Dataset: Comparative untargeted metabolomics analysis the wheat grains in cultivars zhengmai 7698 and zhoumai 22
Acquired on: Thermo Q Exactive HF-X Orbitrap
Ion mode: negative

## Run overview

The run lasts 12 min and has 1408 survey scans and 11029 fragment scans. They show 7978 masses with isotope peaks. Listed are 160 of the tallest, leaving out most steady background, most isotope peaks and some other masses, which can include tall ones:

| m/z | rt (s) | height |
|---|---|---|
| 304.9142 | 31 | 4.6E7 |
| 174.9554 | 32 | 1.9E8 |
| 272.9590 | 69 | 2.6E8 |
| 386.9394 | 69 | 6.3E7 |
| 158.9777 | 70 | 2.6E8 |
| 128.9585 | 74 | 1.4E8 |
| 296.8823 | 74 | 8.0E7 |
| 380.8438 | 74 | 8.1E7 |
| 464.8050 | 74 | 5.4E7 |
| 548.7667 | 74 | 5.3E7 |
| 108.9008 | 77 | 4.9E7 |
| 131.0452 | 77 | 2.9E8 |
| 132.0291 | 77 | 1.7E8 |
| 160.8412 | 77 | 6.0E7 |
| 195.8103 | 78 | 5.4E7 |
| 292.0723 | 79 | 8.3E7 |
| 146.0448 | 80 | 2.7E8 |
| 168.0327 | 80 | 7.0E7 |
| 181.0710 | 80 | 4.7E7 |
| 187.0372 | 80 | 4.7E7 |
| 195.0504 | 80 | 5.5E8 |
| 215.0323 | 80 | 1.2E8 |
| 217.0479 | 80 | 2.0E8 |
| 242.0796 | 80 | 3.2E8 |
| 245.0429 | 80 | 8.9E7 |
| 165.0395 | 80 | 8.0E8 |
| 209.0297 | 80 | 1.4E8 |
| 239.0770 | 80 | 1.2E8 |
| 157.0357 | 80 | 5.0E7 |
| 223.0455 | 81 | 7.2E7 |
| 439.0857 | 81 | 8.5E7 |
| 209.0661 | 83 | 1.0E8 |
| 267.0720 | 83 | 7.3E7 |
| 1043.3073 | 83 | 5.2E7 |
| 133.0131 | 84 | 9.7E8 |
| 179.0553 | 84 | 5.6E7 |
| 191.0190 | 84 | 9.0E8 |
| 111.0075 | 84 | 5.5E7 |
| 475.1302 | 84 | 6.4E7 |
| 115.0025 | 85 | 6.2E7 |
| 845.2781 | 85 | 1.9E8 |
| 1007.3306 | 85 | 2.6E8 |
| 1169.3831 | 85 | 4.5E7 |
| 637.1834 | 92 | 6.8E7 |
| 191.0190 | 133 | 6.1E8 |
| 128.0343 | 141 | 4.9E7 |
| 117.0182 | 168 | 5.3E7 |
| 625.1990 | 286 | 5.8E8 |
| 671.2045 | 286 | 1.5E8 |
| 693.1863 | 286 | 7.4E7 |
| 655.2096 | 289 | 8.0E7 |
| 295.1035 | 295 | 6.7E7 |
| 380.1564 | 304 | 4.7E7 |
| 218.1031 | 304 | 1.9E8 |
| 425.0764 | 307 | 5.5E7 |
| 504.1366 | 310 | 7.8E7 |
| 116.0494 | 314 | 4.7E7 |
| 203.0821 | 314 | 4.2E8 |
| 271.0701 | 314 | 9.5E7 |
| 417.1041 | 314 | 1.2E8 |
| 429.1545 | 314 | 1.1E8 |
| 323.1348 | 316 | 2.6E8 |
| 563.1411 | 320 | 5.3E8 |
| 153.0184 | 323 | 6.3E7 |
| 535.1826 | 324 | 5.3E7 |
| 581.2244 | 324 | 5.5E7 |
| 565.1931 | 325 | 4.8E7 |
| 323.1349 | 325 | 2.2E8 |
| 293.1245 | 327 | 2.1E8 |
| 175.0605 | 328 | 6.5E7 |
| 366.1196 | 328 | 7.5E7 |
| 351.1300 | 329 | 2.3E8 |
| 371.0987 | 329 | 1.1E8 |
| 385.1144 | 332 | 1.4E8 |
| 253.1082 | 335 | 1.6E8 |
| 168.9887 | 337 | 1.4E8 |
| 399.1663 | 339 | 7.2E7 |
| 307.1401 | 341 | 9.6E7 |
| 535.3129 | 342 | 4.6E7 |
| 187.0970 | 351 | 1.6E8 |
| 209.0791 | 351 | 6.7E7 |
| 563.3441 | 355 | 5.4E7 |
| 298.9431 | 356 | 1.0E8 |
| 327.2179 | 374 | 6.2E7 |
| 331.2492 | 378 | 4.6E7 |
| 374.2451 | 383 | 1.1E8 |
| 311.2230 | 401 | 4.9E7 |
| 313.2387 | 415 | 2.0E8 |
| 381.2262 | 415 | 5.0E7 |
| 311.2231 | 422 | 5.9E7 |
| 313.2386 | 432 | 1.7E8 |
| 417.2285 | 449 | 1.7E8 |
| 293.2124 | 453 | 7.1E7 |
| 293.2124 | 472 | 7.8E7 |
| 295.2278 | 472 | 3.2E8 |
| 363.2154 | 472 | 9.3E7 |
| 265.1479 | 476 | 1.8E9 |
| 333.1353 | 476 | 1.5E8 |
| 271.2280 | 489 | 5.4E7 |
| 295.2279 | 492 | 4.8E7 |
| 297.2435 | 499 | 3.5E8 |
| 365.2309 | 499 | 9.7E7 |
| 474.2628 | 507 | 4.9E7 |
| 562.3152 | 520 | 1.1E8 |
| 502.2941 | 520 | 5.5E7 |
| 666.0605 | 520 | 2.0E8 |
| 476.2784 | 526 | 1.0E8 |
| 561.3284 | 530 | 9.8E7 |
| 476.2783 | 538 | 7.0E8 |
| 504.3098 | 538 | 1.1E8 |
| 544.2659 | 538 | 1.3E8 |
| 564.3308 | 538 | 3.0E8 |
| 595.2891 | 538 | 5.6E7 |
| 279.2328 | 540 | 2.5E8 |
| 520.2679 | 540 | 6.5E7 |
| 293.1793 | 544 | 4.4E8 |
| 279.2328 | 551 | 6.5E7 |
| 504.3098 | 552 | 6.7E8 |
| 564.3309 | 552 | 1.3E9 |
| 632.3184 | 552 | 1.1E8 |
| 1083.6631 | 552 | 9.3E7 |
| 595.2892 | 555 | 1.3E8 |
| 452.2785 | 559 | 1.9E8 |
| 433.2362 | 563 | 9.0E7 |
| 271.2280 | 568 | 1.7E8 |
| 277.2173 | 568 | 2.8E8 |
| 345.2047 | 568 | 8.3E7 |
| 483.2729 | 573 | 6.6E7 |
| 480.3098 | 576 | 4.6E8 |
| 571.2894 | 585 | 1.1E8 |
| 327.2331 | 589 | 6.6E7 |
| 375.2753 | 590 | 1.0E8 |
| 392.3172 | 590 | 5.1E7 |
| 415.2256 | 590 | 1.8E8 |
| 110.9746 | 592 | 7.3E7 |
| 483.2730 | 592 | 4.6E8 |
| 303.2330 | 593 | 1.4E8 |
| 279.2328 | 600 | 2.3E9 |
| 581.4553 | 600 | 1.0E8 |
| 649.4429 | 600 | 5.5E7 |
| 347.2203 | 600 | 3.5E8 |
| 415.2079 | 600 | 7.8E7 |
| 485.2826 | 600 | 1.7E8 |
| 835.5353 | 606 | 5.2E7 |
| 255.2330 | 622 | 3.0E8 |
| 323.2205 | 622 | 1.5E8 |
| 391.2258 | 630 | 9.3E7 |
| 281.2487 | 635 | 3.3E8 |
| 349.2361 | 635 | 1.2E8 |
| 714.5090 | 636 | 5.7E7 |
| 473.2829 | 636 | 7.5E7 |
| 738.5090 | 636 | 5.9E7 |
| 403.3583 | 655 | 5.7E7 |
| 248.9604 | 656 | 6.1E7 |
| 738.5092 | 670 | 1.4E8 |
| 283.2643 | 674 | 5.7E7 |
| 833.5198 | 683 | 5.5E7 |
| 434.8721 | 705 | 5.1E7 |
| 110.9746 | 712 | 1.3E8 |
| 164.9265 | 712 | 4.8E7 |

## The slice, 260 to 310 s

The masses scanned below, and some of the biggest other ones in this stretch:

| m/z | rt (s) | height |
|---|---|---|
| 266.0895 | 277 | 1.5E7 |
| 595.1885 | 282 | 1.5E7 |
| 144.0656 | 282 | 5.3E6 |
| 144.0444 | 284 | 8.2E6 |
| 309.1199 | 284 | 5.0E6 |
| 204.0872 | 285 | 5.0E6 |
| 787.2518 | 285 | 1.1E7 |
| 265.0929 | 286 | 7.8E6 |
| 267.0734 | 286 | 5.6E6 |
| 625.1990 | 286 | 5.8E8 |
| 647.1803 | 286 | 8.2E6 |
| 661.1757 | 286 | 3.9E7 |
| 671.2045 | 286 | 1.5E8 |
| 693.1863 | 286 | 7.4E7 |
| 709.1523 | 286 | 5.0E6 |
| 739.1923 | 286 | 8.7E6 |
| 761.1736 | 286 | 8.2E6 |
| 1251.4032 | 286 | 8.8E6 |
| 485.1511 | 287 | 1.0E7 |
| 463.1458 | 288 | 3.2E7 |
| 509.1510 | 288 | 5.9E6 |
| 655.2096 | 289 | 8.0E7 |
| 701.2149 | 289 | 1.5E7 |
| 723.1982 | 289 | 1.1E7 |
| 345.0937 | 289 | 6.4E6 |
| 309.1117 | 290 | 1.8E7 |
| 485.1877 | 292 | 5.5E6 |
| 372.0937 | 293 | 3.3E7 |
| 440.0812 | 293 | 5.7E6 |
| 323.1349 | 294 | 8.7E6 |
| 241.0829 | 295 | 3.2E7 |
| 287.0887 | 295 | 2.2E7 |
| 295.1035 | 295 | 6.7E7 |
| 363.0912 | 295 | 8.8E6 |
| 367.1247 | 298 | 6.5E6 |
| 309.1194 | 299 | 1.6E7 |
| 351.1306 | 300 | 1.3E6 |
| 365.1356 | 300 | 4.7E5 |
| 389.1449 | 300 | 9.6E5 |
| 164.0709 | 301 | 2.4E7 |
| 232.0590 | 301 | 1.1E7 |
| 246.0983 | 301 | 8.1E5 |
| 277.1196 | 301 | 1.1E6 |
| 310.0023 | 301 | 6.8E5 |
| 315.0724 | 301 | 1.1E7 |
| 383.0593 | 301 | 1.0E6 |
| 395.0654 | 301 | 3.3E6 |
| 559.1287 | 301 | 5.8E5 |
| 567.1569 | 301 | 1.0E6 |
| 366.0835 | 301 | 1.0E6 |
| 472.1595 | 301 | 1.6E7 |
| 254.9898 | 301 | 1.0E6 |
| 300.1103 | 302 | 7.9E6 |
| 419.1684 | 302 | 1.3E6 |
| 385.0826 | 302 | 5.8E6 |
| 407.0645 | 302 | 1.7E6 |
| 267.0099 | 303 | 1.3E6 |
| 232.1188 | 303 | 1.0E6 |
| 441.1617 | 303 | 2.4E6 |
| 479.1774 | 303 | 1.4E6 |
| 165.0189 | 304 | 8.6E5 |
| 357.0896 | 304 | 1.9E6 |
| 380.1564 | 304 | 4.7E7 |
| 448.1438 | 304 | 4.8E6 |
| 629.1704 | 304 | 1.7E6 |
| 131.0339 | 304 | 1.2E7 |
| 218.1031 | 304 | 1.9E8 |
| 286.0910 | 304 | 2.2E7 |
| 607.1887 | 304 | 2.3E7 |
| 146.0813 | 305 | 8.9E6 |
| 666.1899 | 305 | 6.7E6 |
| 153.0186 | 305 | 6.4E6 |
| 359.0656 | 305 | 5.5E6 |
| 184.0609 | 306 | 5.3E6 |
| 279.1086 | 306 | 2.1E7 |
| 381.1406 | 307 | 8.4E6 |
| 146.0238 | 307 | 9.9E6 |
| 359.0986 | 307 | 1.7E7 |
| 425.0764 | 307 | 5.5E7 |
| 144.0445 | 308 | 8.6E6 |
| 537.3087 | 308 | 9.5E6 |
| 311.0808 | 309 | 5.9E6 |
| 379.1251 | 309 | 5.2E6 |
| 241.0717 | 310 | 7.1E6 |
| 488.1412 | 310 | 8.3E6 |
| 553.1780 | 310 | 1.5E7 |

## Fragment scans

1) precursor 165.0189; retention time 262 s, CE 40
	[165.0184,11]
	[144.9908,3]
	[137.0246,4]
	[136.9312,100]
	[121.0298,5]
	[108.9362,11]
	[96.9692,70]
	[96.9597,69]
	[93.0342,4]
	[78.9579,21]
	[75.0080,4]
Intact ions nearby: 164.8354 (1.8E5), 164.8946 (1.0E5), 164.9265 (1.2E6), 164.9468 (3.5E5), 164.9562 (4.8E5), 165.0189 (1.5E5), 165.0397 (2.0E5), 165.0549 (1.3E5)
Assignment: Ion formula probably C8H5O4-. Some main peaks are unassigned, so the spectrum may be mixed. The spectrum may be mixed.

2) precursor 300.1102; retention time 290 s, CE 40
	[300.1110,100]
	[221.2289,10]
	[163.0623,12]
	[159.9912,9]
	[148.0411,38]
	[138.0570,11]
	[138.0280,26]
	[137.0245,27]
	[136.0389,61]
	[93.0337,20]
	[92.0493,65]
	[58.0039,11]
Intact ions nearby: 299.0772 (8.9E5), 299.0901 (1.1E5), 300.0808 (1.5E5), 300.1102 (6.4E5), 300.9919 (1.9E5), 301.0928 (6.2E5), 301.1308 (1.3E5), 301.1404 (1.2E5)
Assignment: Losses from the precursor: C6H10O5 to 138.0570.

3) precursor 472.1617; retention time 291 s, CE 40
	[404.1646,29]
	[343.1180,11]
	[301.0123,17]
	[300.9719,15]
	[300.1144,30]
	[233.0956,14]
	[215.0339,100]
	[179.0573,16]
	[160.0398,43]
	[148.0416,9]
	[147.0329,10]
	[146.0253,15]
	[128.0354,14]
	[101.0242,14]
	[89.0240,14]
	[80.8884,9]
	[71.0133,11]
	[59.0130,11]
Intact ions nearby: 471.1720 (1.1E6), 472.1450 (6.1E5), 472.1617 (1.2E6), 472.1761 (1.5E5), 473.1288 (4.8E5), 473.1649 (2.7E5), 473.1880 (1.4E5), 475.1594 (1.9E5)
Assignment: Unassigned.

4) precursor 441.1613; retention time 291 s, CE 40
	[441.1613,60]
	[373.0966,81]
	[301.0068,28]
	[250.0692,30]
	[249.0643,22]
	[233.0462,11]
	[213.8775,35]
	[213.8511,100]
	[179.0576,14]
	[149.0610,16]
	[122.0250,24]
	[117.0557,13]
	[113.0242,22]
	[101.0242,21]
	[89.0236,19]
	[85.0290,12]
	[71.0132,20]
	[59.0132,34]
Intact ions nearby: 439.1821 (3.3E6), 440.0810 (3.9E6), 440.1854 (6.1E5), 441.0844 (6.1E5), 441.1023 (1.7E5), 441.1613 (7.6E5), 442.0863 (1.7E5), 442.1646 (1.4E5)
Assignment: Losses from the precursor: C5H8 to 373.0966. The spectrum may be mixed.

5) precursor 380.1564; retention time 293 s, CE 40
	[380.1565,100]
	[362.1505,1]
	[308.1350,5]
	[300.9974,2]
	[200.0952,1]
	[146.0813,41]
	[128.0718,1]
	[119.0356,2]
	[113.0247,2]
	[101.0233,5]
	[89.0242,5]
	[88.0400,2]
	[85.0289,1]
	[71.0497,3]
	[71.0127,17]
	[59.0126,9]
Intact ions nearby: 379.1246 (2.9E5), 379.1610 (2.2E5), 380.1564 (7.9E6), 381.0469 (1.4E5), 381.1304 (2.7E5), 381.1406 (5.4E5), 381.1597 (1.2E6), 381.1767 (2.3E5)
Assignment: Unassigned.

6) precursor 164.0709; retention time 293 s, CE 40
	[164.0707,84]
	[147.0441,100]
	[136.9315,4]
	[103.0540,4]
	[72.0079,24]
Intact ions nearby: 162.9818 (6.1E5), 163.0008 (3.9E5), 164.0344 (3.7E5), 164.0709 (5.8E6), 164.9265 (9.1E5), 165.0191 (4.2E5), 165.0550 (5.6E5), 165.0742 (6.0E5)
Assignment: C9H11NO2, seen as [M-H]-; assigned to Phenylalanine, NC(Cc1ccccc1)C(=O)O.
Peak assignments:
72.0079 C2H2NO2- (loss of C7H8)
103.0540 C8H7- (loss of CH3NO2)
147.0441 C9H7O2- (loss of NH3)
164.0707 C9H10NO2- precursor
Candidates for C9H11NO2 [M-H]-, with the chance of each:
Phenylalanine, NC(Cc1ccccc1)C(=O)O (97%)
something else (3%)

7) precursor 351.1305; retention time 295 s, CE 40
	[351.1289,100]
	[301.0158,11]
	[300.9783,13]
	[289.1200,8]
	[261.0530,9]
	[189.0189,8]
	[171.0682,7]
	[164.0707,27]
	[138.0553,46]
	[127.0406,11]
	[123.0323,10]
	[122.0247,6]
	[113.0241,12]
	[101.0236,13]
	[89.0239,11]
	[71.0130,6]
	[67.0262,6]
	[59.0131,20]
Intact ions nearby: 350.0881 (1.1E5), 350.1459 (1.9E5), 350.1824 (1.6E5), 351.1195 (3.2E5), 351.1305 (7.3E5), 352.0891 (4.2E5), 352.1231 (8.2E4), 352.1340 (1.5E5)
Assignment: Elutes with scan 6, and together they fit one molecule, C9H11NO2, as [M-H]- there and [2M+Na-2H]- here. Without that clue: Ion formula probably C14H23O10-. Another ion of the same compound would help confirm this.

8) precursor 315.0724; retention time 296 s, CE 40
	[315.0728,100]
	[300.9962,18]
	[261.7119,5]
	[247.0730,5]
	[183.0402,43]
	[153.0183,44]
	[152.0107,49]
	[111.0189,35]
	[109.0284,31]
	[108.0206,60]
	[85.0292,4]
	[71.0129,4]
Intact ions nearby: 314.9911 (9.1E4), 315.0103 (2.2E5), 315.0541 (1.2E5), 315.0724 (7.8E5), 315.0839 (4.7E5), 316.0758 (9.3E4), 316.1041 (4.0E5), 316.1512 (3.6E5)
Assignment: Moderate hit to gentisic acid 5-O-beta-glucoside, O=C(O)c1cc(OC2OC(CO)C(O)C(O)C2O)ccc1O; C13H16O9 as [M-H]-. The formula is firmer than the structure.
Peak assignments:
71.0129 C3H3O2-
85.0292 C4H5O2-
108.0206 C6H4O2-•
109.0284 C6H5O2-
152.0107 C7H4O4-•
153.0183 C7H5O4- (loss of C6H10O5)
315.0728 C13H15O9- precursor

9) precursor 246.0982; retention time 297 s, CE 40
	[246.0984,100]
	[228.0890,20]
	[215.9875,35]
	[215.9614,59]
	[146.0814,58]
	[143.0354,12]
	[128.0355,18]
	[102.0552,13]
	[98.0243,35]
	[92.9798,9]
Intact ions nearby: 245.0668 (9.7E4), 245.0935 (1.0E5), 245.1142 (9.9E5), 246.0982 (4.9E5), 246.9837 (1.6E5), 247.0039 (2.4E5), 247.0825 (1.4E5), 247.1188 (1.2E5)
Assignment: Unassigned.

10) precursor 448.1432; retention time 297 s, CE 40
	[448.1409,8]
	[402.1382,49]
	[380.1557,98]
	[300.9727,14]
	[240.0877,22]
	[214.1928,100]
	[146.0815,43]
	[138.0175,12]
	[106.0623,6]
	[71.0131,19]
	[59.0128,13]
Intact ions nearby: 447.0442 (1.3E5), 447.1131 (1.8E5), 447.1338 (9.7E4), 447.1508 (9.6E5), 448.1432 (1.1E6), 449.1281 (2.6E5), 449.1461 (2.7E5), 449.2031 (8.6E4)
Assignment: Ion formula probably C16H27NNaO12-. Another ion of the same compound would help confirm this.

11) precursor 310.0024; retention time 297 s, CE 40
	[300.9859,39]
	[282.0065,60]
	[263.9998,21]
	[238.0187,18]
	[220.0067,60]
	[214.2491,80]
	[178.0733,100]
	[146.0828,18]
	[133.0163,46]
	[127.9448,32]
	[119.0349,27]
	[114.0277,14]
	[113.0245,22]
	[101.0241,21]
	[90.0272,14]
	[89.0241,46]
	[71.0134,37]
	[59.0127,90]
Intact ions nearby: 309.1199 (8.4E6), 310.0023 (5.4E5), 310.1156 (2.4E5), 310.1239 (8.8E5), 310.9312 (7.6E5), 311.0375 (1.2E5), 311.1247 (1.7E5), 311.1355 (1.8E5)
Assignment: Losses from the precursor: CO to 282.0065. The spectrum may be mixed.

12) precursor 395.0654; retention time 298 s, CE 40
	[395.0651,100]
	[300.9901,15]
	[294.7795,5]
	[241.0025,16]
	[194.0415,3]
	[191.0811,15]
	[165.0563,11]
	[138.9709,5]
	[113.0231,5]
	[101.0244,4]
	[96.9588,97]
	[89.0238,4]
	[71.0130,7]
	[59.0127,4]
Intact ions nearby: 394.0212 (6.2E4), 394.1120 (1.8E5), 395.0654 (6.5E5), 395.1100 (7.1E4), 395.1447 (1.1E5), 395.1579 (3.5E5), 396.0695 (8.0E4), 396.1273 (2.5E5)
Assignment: Not annotated. The spectrum may be mixed.

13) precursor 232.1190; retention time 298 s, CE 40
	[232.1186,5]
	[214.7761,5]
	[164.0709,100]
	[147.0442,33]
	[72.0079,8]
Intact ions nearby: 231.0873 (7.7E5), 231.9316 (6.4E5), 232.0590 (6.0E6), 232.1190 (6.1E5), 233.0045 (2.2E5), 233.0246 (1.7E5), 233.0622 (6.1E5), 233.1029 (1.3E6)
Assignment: Ion formula probably C10H18NO5-. The spectrum may be mixed.
Peak assignments:
72.0079 C2H2NO2- (loss of C8H16O3)
147.0442 C9H7O2-
164.0709 C9H10NO2-
232.1186 C10H18NO5- precursor

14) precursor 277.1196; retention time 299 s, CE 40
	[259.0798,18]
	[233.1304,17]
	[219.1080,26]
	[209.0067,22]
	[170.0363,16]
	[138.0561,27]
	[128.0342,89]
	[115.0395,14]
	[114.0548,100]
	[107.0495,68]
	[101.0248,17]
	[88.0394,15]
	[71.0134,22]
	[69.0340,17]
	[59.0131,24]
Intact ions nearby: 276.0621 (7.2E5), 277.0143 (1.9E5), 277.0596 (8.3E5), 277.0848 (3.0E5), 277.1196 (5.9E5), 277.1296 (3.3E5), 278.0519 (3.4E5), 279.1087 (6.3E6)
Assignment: Ranked ion formulas (unconfirmed): C14H17N2O4-, score 0.90. If right, neutral C14H18N2O4, [M-H]-. If C14H17N2O4-: assigned product ions: 128.0342 C5H6NO3-, 115.0395 C5H7O3-, 114.0548 C5H8NO2-, 107.0495 C7H7O-, 88.0394 C3H6NO2-, 71.0134 C3H3O2-, 69.0340 C4H5O-, 59.0131 C2H3O2-. The spectrum may be mixed.

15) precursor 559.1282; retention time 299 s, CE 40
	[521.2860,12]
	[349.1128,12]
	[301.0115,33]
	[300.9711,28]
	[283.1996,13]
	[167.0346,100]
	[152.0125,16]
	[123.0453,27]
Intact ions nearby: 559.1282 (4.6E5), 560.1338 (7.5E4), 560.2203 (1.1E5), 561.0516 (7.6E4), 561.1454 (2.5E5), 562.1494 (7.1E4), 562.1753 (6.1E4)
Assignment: C21H28NaO16-; most likely C20H28O14 as [M-H+HCOONa]-. No structure assigned. Another ion of the same compound would help confirm this.
Peak assignments:
123.0453 C7H7O2-
167.0346 C8H7O4-
349.1128 C14H21O10-

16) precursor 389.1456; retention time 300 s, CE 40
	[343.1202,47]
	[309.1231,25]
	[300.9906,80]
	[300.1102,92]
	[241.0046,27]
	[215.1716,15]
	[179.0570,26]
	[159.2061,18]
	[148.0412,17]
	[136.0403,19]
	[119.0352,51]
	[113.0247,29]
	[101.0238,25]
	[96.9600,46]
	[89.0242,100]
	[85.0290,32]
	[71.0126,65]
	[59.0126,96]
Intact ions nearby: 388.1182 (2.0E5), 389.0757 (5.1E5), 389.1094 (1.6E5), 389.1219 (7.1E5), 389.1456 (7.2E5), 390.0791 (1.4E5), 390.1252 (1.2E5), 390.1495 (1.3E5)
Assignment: C17H25O10-; most likely C16H24O8 as [M+HCOO]-. No structure assigned. The spectrum may be mixed.

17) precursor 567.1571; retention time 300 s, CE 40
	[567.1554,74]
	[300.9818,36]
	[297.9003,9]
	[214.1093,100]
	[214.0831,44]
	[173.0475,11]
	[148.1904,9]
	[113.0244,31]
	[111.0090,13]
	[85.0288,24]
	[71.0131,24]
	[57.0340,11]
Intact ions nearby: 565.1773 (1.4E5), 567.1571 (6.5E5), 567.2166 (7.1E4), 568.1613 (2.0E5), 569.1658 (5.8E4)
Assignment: Ion formula probably C22H31O17-. Another ion of the same compound would help confirm this.
Peak assignments:
57.0340 C3H5O-
71.0131 C3H3O2-
85.0288 C4H5O2-
111.0090 C5H3O3-
113.0244 C5H5O3-
214.0831 C10H14O5-•
567.1554 C22H31O17- precursor

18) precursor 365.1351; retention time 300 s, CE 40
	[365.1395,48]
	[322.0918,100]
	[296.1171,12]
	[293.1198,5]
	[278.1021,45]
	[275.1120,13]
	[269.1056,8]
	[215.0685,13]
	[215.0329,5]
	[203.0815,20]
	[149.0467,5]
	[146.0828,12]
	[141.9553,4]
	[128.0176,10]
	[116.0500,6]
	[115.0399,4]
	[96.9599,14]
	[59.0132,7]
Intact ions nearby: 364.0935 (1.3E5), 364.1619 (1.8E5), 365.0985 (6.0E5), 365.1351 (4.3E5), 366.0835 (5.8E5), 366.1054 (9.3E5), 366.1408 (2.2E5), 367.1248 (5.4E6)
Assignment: Unknown. The spectrum may be mixed.

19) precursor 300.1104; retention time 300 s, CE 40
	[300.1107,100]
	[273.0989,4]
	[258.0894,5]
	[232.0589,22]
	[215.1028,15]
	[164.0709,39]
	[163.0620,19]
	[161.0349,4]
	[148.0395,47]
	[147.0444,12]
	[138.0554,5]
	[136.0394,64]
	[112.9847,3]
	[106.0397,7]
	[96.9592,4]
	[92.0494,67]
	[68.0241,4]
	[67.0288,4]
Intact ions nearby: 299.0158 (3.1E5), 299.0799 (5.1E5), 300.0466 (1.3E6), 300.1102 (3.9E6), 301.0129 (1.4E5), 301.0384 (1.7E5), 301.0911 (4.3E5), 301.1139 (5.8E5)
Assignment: Unknown.

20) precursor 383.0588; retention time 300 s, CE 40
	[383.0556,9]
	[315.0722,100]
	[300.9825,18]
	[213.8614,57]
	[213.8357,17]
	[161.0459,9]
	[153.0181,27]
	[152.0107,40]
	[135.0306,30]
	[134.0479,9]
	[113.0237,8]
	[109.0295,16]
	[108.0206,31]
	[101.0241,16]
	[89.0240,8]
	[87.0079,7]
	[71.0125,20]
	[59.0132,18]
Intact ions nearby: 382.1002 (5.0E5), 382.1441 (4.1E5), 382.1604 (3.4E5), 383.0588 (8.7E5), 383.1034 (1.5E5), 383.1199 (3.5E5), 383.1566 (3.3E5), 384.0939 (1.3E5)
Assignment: Comes out with scan 8, and the two masses fit one molecule, C13H16O9, as [M-H]- there and [M-H+HCOONa]- here. Without that clue: Unassigned. The spectrum may be mixed.

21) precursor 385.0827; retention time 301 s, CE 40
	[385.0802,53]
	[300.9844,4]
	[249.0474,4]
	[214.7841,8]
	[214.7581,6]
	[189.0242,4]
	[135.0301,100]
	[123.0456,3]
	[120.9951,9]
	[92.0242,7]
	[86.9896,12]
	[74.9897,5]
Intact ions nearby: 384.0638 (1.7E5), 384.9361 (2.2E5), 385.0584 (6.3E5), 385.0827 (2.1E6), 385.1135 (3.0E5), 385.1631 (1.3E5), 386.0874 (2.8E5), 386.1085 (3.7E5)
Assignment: Ranked ion formulas (unconfirmed): C14H17N4O7S-, score 0.26.

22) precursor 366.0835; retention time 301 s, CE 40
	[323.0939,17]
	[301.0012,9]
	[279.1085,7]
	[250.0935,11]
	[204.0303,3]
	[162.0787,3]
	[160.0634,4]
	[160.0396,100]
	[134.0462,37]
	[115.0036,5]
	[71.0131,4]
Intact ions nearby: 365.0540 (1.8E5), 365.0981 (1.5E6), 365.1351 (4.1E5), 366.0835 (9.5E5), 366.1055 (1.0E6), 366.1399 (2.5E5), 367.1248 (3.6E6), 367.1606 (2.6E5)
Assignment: C16H16NO9-; most likely C16H17NO9 as [M-H]-. No structure assigned. The spectrum may be mixed.
Peak assignments:
115.0036 C4H3O4-
160.0396 C9H6NO2-

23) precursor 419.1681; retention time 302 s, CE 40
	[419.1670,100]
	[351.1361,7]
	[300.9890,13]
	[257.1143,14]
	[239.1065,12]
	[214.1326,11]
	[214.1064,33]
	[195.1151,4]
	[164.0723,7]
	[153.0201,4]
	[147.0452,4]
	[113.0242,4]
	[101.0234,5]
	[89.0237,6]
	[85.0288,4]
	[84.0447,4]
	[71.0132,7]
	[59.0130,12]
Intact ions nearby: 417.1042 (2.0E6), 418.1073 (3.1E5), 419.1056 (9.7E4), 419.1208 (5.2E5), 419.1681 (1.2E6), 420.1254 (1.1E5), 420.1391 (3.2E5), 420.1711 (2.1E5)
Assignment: Losses from the precursor: C6H10O5 to 257.1143.

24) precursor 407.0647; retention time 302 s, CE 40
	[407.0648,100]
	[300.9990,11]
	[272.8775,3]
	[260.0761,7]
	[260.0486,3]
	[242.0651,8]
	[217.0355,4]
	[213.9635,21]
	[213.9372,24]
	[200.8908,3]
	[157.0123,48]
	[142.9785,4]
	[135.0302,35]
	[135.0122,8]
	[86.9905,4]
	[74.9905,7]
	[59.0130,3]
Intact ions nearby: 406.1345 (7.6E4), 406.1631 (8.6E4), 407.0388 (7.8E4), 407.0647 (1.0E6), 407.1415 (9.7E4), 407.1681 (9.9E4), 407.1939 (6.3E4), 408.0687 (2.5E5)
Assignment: Unassigned.

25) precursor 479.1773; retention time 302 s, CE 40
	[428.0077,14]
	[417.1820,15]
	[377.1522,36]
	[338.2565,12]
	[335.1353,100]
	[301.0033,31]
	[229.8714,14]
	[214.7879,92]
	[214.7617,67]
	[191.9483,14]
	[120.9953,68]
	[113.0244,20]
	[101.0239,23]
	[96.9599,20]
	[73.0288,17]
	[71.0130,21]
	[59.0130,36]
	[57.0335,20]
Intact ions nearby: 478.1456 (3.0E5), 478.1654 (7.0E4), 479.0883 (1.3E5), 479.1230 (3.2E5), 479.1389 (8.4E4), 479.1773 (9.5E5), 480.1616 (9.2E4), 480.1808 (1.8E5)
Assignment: Unassigned.

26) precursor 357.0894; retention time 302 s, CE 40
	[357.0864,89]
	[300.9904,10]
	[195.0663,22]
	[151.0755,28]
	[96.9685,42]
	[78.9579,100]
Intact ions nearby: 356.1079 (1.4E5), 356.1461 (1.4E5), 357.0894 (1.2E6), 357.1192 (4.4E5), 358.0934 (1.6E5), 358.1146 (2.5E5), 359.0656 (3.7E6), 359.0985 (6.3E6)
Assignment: Ion formula probably C11H22N2O7PS-.
Peak assignments:
78.9579 O3P-
96.9685 H2O4P-
151.0755 C9H11O2-
357.0864 C11H22N2O7PS- precursor

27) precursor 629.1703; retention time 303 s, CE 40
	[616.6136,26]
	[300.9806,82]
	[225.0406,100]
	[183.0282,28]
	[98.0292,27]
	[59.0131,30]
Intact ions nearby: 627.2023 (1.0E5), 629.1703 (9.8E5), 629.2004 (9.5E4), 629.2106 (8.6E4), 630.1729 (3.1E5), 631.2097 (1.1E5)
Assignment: Ion formula probably C25H34NaO17-. Another ion of the same compound would help confirm this.

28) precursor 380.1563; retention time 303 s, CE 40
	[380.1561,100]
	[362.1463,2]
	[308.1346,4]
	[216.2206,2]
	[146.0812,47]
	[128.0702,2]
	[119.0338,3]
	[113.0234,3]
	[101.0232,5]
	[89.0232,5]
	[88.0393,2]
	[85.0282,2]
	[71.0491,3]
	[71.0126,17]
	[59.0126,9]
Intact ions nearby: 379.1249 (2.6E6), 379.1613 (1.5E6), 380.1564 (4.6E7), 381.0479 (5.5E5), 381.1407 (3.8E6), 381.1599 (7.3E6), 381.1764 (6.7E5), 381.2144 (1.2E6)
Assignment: No confident match or formula.

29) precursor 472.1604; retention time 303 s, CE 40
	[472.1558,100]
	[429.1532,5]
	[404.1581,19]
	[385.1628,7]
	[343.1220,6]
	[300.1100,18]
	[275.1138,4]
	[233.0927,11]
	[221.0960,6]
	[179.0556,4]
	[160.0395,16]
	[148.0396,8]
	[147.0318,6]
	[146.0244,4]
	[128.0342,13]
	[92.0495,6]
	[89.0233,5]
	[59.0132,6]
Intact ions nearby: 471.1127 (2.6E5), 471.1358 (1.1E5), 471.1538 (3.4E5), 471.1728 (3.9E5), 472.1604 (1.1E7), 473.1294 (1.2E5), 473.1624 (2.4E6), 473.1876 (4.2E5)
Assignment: No annotation.

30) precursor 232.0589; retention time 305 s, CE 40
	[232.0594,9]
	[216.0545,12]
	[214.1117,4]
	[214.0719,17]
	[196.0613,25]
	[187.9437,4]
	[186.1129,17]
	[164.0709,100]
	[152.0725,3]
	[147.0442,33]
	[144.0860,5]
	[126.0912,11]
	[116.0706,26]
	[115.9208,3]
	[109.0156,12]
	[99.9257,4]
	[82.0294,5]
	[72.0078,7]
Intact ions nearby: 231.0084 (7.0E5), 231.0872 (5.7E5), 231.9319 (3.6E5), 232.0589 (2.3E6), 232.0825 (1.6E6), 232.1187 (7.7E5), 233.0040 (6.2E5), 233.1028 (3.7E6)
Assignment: Comes out with scan 6, and the two masses fit one molecule, C9H11NO2, as [M-H]- there and [M-H+HCOONa]- here. Going by this scan only: Ion formula probably C12H10NO4-. The spectrum may be mixed.
Peak assignments:
72.0078 C2H2NO2- (loss of C10H8O2)
82.0294 C4H4NO- (loss of C8H6O3)
109.0156 C5H3NO2-•
147.0442 C9H7O2- (loss of C3H3NO2)
232.0594 C12H10NO4- precursor

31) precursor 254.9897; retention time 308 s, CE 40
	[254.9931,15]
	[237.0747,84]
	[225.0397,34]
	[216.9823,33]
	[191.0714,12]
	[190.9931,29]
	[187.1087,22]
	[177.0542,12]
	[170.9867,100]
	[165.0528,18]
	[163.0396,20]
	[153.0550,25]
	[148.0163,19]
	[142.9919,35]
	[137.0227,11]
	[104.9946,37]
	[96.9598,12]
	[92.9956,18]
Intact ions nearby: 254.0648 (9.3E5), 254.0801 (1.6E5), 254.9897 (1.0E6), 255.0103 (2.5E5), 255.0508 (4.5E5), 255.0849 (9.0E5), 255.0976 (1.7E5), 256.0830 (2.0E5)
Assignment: Ion formula probably C6H2F7O3-. The spectrum may be mixed.

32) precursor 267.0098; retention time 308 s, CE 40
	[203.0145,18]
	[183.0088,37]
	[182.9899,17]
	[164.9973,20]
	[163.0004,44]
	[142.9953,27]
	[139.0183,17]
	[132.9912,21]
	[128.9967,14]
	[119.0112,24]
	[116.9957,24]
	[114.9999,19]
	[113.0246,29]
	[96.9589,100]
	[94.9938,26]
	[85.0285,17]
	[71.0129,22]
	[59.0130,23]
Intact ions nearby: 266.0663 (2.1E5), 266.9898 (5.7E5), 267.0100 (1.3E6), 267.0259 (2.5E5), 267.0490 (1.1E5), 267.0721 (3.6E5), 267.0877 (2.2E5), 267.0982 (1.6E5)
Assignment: No confident match or formula. The spectrum may be mixed.

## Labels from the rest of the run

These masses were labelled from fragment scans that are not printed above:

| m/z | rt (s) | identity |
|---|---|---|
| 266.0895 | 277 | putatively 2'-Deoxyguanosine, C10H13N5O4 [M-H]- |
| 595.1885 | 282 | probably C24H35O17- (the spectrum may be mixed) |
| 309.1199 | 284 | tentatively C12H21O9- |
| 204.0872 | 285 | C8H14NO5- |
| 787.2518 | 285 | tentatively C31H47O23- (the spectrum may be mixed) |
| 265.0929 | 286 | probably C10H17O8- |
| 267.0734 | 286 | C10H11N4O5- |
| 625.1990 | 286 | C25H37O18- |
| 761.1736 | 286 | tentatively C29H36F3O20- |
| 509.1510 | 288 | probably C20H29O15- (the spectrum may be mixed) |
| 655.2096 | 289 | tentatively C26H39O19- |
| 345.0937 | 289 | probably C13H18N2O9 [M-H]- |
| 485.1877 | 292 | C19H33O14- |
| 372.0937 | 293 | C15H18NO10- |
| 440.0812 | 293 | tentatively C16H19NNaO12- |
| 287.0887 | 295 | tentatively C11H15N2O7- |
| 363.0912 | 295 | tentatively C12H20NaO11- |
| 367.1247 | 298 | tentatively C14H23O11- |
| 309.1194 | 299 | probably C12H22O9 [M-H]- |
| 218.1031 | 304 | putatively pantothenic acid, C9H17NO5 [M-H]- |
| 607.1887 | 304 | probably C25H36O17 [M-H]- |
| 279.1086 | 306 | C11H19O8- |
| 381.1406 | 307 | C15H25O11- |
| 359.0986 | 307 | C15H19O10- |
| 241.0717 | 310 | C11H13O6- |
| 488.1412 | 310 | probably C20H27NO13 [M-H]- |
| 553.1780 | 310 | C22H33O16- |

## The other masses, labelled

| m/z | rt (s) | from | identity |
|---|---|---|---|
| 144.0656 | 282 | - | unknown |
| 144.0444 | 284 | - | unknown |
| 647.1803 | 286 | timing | probably [M+Na-2H]- of the molecule that gives 625.1990 (C25H38O18) |
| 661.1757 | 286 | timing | probably [M+Cl]- of the molecule that gives 625.1990 (C25H38O18) |
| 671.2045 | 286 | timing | probably [M+HCOO]- of the molecule that gives 625.1990 (C25H38O18) |
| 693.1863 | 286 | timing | probably [M-H+HCOONa]- of the molecule that gives 625.1990 (C25H38O18) |
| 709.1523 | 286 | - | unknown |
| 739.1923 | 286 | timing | probably [M+CF3COO]- of the molecule that gives 625.1990 (C25H38O18) |
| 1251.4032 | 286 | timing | probably [2M-H]- of the molecule that gives 625.1990 (C25H38O18) |
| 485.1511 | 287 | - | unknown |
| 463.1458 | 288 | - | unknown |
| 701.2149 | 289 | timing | probably [M+HCOO]- of the molecule that gives 655.2096 (tentatively C26H40O19) |
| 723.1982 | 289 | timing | probably [M-H+HCOONa]- of the molecule that gives 655.2096 (tentatively C26H40O19) |
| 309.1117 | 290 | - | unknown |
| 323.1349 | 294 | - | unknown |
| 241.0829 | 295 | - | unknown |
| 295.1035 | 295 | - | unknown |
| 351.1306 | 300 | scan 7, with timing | tentatively C14H23O10-, though it may just be [2M+Na-2H]- of the molecule that gives 164.0709 (Phenylalanine) |
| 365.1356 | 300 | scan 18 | unknown |
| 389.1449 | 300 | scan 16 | probably C16H24O8 [M+HCOO]- (the spectrum may be mixed) |
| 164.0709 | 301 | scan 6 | Phenylalanine, C9H11NO2 [M-H]- |
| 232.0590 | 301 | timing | probably [M-H+HCOONa]- of the molecule that gives 164.0709 (Phenylalanine) |
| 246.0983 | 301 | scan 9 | unknown |
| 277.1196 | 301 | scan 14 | unknown |
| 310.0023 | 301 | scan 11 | unknown |
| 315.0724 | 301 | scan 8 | tentatively gentisic acid 5-O-beta-glucoside or an isomer, C13H16O9 [M-H]- |
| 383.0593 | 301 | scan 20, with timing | probably [M-H+HCOONa]- of the molecule that gives 315.0724 (tentatively gentisic acid 5-O-beta-glucoside or an isomer) |
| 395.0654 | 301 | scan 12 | unknown |
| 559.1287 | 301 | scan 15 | probably C20H28O14 [M-H+HCOONa]- |
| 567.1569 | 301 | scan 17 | tentatively C22H31O17- |
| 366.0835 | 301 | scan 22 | probably C16H17NO9 [M-H]- (the spectrum may be mixed) |
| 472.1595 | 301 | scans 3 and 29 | unknown |
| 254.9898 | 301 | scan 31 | tentatively C6H2F7O3- (the spectrum may be mixed) |
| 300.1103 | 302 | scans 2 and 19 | unknown |
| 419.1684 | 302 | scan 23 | unknown |
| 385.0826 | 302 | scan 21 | unknown |
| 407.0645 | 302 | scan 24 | unknown |
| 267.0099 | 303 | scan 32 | unknown |
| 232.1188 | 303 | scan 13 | tentatively C10H18NO5- (the spectrum may be mixed) |
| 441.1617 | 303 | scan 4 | unknown |
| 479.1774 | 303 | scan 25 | unknown |
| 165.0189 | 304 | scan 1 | tentatively C8H5O4- (the spectrum may be mixed) |
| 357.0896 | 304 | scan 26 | tentatively C11H22N2O7PS- |
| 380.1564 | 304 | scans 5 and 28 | unknown |
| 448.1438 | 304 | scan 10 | tentatively C16H27NNaO12- |
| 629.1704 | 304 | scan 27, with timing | probably [M+Na-2H]- of the molecule that gives 607.1887 (C25H36O17) |
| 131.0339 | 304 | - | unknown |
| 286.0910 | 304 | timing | probably [M-H+HCOONa]- of the molecule that gives 218.1031 (putatively pantothenic acid) |
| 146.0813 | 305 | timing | probably an in-source fragment of the molecule that gives 448.1438 (tentatively C16H27NNaO12-) |
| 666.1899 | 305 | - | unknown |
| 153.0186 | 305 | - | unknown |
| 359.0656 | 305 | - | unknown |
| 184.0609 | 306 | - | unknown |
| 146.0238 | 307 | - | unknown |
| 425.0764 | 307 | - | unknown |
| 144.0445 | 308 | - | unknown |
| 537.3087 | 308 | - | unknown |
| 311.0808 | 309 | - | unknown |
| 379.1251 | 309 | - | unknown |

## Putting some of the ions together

- At 286 s, 7 masses probably come from one molecule, C25H38O18: 625.1990 [M-H]-, 671.2045 [M+HCOO]-, 661.1757 [M+Cl]-, 647.1803 [M+Na-2H]-, 693.1863 [M-H+HCOONa]-, 739.1923 [M+CF3COO]- and 1251.4032 [2M-H]-.
- At 289 s, 3 masses probably come from one molecule, C26H40O19: 655.2096 [M-H]-, 701.2149 [M+HCOO]- and 723.1982 [M-H+HCOONa]-.
- At 301 s, 2 masses probably come from one molecule, Phenylalanine (C9H11NO2): 164.0709 [M-H]- and 232.0590 [M-H+HCOONa]-.
- At 301 s, 2 masses probably come from one molecule, tentatively gentisic acid 5-O-beta-glucoside or an isomer (C13H16O9): 315.0724 [M-H]- and 383.0593 [M-H+HCOONa]-.
- At 304 s, 2 masses probably come from one molecule, putatively pantothenic acid (C9H17NO5): 218.1031 [M-H]- and 286.0910 [M-H+HCOONa]-.
- At 304 s, 2 masses probably come from one molecule, C25H36O17: 607.1887 [M-H]- and 629.1704 [M+Na-2H]-.